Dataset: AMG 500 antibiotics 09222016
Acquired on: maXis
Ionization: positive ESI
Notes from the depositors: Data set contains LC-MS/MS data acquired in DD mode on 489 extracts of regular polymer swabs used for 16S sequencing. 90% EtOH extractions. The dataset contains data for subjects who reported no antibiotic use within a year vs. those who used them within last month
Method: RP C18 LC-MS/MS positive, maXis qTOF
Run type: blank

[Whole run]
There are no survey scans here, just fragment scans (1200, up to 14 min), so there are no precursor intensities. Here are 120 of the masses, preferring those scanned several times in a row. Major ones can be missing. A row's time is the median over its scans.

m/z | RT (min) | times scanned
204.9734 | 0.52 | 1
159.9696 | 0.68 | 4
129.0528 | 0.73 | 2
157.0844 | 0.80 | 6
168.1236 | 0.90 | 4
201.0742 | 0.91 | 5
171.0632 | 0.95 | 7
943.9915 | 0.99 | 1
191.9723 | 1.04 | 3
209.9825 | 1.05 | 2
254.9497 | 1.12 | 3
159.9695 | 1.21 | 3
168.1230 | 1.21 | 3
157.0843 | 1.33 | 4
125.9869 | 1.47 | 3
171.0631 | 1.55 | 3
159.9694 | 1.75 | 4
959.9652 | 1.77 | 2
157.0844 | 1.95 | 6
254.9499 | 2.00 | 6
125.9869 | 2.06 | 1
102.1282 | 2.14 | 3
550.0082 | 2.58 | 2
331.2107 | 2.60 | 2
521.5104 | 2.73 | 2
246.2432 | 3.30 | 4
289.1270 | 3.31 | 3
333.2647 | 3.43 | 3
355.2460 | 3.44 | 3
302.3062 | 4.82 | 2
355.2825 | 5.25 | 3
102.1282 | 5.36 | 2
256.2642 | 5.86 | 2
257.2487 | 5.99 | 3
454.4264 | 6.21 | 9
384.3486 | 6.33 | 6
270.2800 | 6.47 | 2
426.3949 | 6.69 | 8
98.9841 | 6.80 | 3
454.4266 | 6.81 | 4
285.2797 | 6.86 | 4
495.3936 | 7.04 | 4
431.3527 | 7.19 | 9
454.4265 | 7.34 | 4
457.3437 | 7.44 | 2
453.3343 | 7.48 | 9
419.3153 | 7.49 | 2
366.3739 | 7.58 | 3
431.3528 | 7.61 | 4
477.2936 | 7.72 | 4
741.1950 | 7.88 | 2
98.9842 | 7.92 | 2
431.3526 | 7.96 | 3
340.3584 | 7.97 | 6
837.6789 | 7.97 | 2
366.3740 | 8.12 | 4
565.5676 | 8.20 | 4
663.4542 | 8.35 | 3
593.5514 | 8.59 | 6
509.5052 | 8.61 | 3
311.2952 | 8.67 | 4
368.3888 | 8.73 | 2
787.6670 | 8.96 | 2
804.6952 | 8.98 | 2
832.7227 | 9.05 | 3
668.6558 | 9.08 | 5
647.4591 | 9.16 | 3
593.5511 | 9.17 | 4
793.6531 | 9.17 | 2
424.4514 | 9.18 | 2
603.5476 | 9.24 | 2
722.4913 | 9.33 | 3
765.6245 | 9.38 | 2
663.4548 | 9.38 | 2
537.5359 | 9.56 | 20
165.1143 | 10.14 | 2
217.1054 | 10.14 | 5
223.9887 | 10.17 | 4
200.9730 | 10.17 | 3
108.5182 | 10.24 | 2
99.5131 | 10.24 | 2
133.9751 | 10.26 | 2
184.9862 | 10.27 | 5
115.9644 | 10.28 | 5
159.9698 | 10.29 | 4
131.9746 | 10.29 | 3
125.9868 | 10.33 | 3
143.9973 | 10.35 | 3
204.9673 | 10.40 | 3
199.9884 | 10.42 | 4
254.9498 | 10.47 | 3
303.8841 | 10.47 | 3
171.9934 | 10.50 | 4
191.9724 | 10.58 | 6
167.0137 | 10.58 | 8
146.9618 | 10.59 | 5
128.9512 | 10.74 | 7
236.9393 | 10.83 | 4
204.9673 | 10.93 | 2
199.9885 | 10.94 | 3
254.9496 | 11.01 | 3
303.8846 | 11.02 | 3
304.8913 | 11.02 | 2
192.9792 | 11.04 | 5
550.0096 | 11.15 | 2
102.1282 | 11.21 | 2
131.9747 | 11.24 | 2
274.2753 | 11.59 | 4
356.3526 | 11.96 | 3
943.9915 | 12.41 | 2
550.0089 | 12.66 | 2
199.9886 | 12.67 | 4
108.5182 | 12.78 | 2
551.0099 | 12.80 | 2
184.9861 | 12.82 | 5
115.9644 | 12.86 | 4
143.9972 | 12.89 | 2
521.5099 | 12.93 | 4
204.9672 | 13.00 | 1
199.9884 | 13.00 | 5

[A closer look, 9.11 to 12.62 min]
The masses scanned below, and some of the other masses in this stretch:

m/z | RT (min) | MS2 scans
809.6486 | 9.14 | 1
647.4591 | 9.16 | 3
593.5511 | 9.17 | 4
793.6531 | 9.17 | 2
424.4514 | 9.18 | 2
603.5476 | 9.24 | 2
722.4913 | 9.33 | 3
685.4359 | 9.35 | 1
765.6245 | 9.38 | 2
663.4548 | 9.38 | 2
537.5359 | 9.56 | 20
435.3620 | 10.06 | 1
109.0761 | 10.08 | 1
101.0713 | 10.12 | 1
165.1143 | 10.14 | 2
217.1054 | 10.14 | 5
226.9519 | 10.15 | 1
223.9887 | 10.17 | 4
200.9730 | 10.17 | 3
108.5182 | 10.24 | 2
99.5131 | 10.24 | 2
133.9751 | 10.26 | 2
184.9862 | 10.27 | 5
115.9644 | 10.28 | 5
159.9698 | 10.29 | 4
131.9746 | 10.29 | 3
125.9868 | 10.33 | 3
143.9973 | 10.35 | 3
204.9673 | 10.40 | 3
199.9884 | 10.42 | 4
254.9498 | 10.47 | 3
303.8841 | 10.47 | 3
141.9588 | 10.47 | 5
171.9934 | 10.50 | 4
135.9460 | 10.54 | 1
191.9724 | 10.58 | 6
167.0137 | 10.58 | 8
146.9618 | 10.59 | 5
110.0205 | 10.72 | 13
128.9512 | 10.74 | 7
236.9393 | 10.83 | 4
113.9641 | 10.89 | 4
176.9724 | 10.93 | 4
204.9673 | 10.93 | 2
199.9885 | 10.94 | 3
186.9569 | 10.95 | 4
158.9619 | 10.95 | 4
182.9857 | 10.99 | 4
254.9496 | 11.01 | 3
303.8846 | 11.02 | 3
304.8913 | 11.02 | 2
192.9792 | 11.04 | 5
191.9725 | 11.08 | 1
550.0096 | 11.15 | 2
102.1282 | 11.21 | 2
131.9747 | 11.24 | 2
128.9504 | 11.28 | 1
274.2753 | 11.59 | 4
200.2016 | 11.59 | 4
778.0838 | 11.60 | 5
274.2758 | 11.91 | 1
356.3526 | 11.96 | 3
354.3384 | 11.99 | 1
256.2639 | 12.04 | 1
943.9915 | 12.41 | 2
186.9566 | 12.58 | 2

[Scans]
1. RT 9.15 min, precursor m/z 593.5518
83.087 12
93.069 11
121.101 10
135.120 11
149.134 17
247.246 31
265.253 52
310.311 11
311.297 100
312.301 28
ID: The ion is C38H73O4+. A better scan would help confirm this.

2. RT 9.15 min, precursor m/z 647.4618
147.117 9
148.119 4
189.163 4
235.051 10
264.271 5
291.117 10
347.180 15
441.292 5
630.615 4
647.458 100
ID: Best ion formula, uncertain: C42H64O3P+. A better scan would help confirm this.

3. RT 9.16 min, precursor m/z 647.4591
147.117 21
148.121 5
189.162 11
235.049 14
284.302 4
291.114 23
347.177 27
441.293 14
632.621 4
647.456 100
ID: C42H64O3P+; most likely C42H63O3P as [M+H]+. No structure assigned. A better scan would help confirm this.
Chance of each structure for C42H63O3P [M+H]+:
  Irgafos 168, CC(C)(C)c1ccc(OP(Oc2ccc(C(C)(C)C)cc2C(C)(C)C)Oc2ccc(C(C)(C)C)cc2C(C)(C)C)c(C(C)(C)C)c1: 37%
  tris(2,6-ditert-butylphenyl) phosphite, CC(C)(C)c1cccc(C(C)(C)C)c1OP(Oc1c(C(C)(C)C)cccc1C(C)(C)C)Oc1c(C(C)(C)C)cccc1C(C)(C)C: 3%
  not listed: 60%
Peak assignments:
  647.456 = C42H64O3P+ precursor
  347.177 = C20H28O3P+
  291.114 = C16H20O3P+
  147.117 = C11H15+

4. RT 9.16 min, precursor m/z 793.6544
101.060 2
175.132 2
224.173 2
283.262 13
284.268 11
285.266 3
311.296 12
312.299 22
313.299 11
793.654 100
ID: Unknown.

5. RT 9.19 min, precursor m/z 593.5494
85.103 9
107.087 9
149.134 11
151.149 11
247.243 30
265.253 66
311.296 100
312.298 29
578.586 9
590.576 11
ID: The ion is C38H73O4+. A better scan would help confirm this.

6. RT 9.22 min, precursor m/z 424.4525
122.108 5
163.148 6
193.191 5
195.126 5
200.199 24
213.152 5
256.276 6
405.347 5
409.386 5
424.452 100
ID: Not annotated.

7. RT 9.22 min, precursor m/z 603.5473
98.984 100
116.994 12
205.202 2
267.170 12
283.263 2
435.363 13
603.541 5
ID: Ranked ion formulas (unconfirmed): C36H76O4P+, score 0.42.

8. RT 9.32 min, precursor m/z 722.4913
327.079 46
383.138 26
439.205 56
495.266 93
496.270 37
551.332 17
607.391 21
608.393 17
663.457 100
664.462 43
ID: Best ion formula, uncertain: C44H69NO5P+.
Peak assignments:
  663.457 = C42H64O4P+ (C2H5NO lost)
  607.391 = C38H56O4P+ (C6H13NO lost)
  551.332 = C34H48O4P+ (C10H21NO lost)
  495.266 = C30H40O4P+
  439.205 = C26H32O4P+
  383.138 = C22H24O4P+

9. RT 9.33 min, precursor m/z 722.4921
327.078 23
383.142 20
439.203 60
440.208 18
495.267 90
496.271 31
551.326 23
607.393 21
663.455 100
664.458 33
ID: Best ion formula, uncertain: C44H69NO5P+.
Peak assignments:
  663.455 = C42H64O4P+ (C2H5NO lost)
  607.393 = C38H56O4P+ (C6H13NO lost)
  551.326 = C34H48O4P+ (C10H21NO lost)
  495.267 = C30H40O4P+
  439.203 = C26H32O4P+

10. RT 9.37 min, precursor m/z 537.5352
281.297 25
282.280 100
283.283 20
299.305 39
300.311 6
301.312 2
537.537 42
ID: Tentatively N-[2-(hexadecanoylamino)ethyl]hexadecanamide, CCCCCCCCCCCCCCCC(=O)NCCNC(=O)CCCCCCCCCCCCCCC or a related isomer (C34H68N2O2, [M+H]+). Likely class: Fatty Acyls.
Peak assignments:
  537.537 = C34H69N2O2+ precursor
  299.305 = C18H39N2O+
  282.280 = C18H36NO+
  281.297 = C18H37N2+

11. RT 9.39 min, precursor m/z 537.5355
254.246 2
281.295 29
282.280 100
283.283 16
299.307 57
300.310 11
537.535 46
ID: Tentatively N-[2-(hexadecanoylamino)ethyl]hexadecanamide, CCCCCCCCCCCCCCCC(=O)NCCNC(=O)CCCCCCCCCCCCCCC or a related isomer (C34H68N2O2, [M+H]+).
Peak assignments:
  537.535 = C34H69N2O2+ precursor
  299.307 = C18H39N2O+
  282.280 = C18H36NO+
  281.295 = C18H37N2+

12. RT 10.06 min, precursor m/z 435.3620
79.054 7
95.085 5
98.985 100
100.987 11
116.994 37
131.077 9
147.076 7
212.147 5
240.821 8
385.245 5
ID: The ion is C24H52O4P+. A better scan would help confirm this.

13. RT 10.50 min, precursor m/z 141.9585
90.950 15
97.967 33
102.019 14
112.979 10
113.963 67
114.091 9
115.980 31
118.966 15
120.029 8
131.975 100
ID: Likely inorganic or metal-containing ion.

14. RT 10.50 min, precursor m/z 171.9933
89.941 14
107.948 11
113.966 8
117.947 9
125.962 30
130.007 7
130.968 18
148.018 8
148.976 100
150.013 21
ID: Likely inorganic or metal-containing ion.

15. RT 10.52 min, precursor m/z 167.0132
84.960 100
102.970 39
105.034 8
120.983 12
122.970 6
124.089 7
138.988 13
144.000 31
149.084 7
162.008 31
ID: Likely inorganic or metal-containing ion. A better scan would help confirm this.

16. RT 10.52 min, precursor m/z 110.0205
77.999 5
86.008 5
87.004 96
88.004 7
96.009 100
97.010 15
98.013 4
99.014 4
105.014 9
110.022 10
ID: Likely inorganic or metal-containing ion. A better scan would help confirm this.

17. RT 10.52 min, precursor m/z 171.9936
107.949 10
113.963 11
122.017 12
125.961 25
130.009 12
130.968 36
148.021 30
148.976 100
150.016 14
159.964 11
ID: Likely inorganic or metal-containing ion. A better scan would help confirm this.

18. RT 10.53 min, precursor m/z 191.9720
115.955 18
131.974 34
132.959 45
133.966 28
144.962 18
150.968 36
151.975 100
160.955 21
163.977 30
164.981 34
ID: Mass differences fit CO to 163.977.

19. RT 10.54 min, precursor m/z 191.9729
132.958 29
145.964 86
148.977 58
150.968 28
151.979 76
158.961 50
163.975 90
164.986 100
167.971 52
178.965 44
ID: Unassigned.

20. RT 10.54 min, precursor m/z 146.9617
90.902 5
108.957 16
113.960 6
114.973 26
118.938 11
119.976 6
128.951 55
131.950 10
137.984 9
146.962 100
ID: Likely inorganic or metal-containing ion.

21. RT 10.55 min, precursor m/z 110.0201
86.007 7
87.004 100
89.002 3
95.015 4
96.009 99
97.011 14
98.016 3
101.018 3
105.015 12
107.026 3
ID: Likely inorganic or metal-containing ion. A better scan would help confirm this.

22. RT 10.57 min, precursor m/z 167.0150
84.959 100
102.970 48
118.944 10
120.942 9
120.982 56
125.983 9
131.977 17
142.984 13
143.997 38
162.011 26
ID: Probably not a sample metabolite as such: manganese adduct ion, MnC6H10NO+.

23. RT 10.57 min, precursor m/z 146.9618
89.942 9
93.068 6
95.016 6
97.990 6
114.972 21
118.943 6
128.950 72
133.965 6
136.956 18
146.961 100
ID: Likely inorganic or metal-containing ion.

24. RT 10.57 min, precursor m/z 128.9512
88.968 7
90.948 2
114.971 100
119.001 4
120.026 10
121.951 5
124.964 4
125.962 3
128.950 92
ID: Likely inorganic or metal-containing ion.

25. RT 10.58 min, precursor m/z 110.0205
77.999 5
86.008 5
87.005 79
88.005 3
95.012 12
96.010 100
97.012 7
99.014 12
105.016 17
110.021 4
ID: Likely inorganic or metal-containing ion. A better scan would help confirm this.

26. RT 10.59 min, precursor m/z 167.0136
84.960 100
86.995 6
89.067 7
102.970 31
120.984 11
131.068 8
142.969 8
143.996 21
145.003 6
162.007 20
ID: Likely inorganic or metal-containing ion.

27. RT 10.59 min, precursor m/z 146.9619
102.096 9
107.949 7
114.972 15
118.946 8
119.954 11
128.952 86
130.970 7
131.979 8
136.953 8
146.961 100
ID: Likely inorganic or metal-containing ion.

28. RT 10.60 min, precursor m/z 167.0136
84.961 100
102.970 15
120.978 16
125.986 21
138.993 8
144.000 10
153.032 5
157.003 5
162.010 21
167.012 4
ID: Probably not a sample metabolite as such: manganese adduct ion, MnC6H10NO+.

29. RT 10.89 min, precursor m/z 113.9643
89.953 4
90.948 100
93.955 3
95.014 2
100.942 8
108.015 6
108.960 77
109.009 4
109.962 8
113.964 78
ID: Likely inorganic or metal-containing ion.

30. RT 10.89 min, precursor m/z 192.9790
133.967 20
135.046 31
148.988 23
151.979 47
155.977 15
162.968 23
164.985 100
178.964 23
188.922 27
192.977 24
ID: Mass differences fit CO to 164.985, CH2O to 162.968, CO2 to 148.988.

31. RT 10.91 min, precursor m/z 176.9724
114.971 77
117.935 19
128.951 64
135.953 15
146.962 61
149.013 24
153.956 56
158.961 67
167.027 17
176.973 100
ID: Likely inorganic or metal-containing ion.

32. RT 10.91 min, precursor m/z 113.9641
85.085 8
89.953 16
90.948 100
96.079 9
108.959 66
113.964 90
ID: Likely inorganic or metal-containing ion.

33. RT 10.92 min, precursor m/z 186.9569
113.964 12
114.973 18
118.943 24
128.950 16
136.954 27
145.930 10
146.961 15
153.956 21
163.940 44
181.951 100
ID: Likely inorganic or metal-containing ion.

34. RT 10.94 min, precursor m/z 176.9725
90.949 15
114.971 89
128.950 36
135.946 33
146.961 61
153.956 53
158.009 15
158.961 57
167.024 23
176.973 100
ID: Likely inorganic or metal-containing ion.

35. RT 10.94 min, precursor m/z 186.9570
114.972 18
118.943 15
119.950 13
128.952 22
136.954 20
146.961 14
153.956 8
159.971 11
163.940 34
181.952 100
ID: Likely inorganic or metal-containing ion.

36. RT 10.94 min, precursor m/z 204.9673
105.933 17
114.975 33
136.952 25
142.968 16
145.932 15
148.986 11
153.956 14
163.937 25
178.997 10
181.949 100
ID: Likely inorganic or metal-containing ion.

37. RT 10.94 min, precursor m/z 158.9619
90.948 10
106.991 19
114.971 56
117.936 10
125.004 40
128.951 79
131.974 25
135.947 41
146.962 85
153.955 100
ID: Likely salt cluster ion.

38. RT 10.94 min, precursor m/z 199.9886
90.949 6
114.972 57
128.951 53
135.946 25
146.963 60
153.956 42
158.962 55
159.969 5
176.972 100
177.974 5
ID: Likely inorganic or metal-containing ion.

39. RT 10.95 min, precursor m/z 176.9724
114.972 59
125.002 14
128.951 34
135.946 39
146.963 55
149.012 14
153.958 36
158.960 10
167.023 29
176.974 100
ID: Likely inorganic or metal-containing ion.

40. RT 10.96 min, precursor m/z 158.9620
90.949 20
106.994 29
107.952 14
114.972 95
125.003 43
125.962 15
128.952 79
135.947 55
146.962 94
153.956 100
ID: Likely salt cluster ion.

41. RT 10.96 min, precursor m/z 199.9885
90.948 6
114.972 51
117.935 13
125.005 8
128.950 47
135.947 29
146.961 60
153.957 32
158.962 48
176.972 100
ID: Likely inorganic or metal-containing ion.

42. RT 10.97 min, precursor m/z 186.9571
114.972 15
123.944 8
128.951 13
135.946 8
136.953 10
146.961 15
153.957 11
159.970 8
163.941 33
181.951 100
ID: Likely inorganic or metal-containing ion.

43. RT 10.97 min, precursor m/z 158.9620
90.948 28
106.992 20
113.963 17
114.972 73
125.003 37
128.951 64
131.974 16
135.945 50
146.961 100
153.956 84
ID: Likely salt cluster ion.

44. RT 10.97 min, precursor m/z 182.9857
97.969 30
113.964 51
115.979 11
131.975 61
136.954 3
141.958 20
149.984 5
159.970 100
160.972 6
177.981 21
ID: Likely inorganic or metal-containing ion.

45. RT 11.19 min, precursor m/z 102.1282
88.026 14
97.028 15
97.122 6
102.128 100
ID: Best ion formula, uncertain: C6H16N+.

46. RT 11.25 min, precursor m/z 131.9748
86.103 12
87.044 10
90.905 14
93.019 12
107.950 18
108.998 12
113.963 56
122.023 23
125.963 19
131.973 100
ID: Mass differences fit H2O to 113.963.

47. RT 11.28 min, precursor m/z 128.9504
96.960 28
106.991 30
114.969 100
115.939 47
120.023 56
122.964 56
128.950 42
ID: C2H3Cl2O2+; most likely C2H2Cl2O2 as [M+H]+. No structure assigned. Some main peaks are unassigned, so the spectrum may be mixed.

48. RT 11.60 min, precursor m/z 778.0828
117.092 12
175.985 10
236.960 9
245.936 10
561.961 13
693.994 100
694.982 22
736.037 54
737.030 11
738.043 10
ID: Mass differences fit C3H6 to 736.037.

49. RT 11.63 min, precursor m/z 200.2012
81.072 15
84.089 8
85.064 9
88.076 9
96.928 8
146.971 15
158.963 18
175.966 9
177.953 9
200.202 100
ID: C12H26NO+; most likely C12H25NO as [M+H]+. No structure assigned.

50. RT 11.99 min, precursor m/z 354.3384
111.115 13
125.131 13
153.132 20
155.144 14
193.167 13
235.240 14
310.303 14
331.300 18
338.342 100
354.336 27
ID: Best ion formula, uncertain: C22H44NO2+. A better scan would help confirm this.

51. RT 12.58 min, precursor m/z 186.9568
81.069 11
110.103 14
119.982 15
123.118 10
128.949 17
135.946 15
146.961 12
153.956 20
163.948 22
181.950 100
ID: Likely inorganic or metal-containing ion. A better scan would help confirm this.

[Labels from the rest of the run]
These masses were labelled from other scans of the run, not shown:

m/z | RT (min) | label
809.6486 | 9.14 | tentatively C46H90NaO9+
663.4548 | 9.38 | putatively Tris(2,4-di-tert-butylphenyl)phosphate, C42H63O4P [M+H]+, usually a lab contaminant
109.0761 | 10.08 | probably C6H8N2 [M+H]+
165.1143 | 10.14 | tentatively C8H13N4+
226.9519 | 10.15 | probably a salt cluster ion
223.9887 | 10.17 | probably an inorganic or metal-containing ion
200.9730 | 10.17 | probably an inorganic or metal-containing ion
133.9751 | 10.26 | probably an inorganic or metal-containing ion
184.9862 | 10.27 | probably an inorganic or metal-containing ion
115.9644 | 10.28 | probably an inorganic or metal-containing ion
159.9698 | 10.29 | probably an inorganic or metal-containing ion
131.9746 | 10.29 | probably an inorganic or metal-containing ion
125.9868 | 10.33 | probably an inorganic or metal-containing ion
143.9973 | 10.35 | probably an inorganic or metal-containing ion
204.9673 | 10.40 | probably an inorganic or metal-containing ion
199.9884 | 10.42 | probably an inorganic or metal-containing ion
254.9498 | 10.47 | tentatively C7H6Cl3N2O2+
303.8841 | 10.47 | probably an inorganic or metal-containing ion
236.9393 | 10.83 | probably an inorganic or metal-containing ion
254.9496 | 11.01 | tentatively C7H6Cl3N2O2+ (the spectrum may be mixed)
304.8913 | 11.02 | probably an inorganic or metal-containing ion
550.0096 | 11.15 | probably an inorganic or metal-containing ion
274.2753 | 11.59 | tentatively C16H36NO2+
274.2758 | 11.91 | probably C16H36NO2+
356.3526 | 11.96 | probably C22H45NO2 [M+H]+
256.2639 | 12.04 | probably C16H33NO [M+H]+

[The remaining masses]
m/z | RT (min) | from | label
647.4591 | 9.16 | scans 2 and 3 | probably C42H63O3P [M+H]+
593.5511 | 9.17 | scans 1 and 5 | probably C38H73O4+
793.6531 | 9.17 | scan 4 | unassigned
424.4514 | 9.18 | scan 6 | unassigned
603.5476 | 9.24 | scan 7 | unassigned
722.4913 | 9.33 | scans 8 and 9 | tentatively C44H69NO5P+
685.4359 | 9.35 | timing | probably [M+Na]+ of the molecule that gives 663.4548 (putatively Tris(2,4-di-tert-butylphenyl)phosphate), usually a lab contaminant
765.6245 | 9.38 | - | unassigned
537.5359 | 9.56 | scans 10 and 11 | tentatively N-[2-(hexadecanoylamino)ethyl]hexadecanamide or an isomer, C34H68N2O2 [M+H]+, usually a lab contaminant
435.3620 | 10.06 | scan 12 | probably C24H52O4P+
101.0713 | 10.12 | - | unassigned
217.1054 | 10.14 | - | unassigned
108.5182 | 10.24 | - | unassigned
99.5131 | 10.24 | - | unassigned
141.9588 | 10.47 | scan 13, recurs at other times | probably an inorganic or metal-containing ion (perhaps background, or a peak's tail)
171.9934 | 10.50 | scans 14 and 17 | probably an inorganic or metal-containing ion
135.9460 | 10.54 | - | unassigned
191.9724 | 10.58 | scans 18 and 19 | unassigned
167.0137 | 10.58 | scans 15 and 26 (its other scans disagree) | probably an inorganic or metal-containing ion
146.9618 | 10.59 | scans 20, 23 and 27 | probably an inorganic or metal-containing ion
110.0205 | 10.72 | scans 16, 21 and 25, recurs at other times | probably an inorganic or metal-containing ion (perhaps background, or a peak's tail)
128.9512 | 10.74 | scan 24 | probably an inorganic or metal-containing ion
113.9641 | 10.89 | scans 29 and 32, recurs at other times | probably an inorganic or metal-containing ion (perhaps background, or a peak's tail)
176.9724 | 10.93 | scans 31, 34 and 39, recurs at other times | probably an inorganic or metal-containing ion (perhaps background, or a peak's tail)
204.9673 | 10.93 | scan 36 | probably an inorganic or metal-containing ion
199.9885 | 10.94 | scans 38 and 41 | probably an inorganic or metal-containing ion
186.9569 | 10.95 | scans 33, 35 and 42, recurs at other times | probably an inorganic or metal-containing ion (perhaps background, or a peak's tail)
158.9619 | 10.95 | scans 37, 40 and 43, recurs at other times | probably a salt cluster ion (perhaps background, or a peak's tail)
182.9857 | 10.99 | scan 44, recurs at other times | probably an inorganic or metal-containing ion (perhaps background, or a peak's tail)
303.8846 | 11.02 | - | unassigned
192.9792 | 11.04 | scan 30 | unassigned
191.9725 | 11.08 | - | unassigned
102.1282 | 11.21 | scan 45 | tentatively C6H16N+
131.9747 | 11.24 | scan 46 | unassigned
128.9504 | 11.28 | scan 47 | probably C2H2Cl2O2 [M+H]+ (the spectrum may be mixed)
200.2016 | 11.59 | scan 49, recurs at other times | probably C12H25NO [M+H]+ (perhaps background, or a peak's tail)
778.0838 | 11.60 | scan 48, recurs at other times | unassigned (perhaps background, or a peak's tail)
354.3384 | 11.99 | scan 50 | tentatively C22H44NO2+
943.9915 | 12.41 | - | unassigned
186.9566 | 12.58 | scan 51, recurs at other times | probably an inorganic or metal-containing ion (perhaps background, or a peak's tail)

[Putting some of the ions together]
- At 9.38 min, 2 masses probably come from one molecule, putatively Tris(2,4-di-tert-butylphenyl)phosphate (C42H63O4P), usually a lab contaminant: 663.4548 [M+H]+ and 685.4359 [M+Na]+.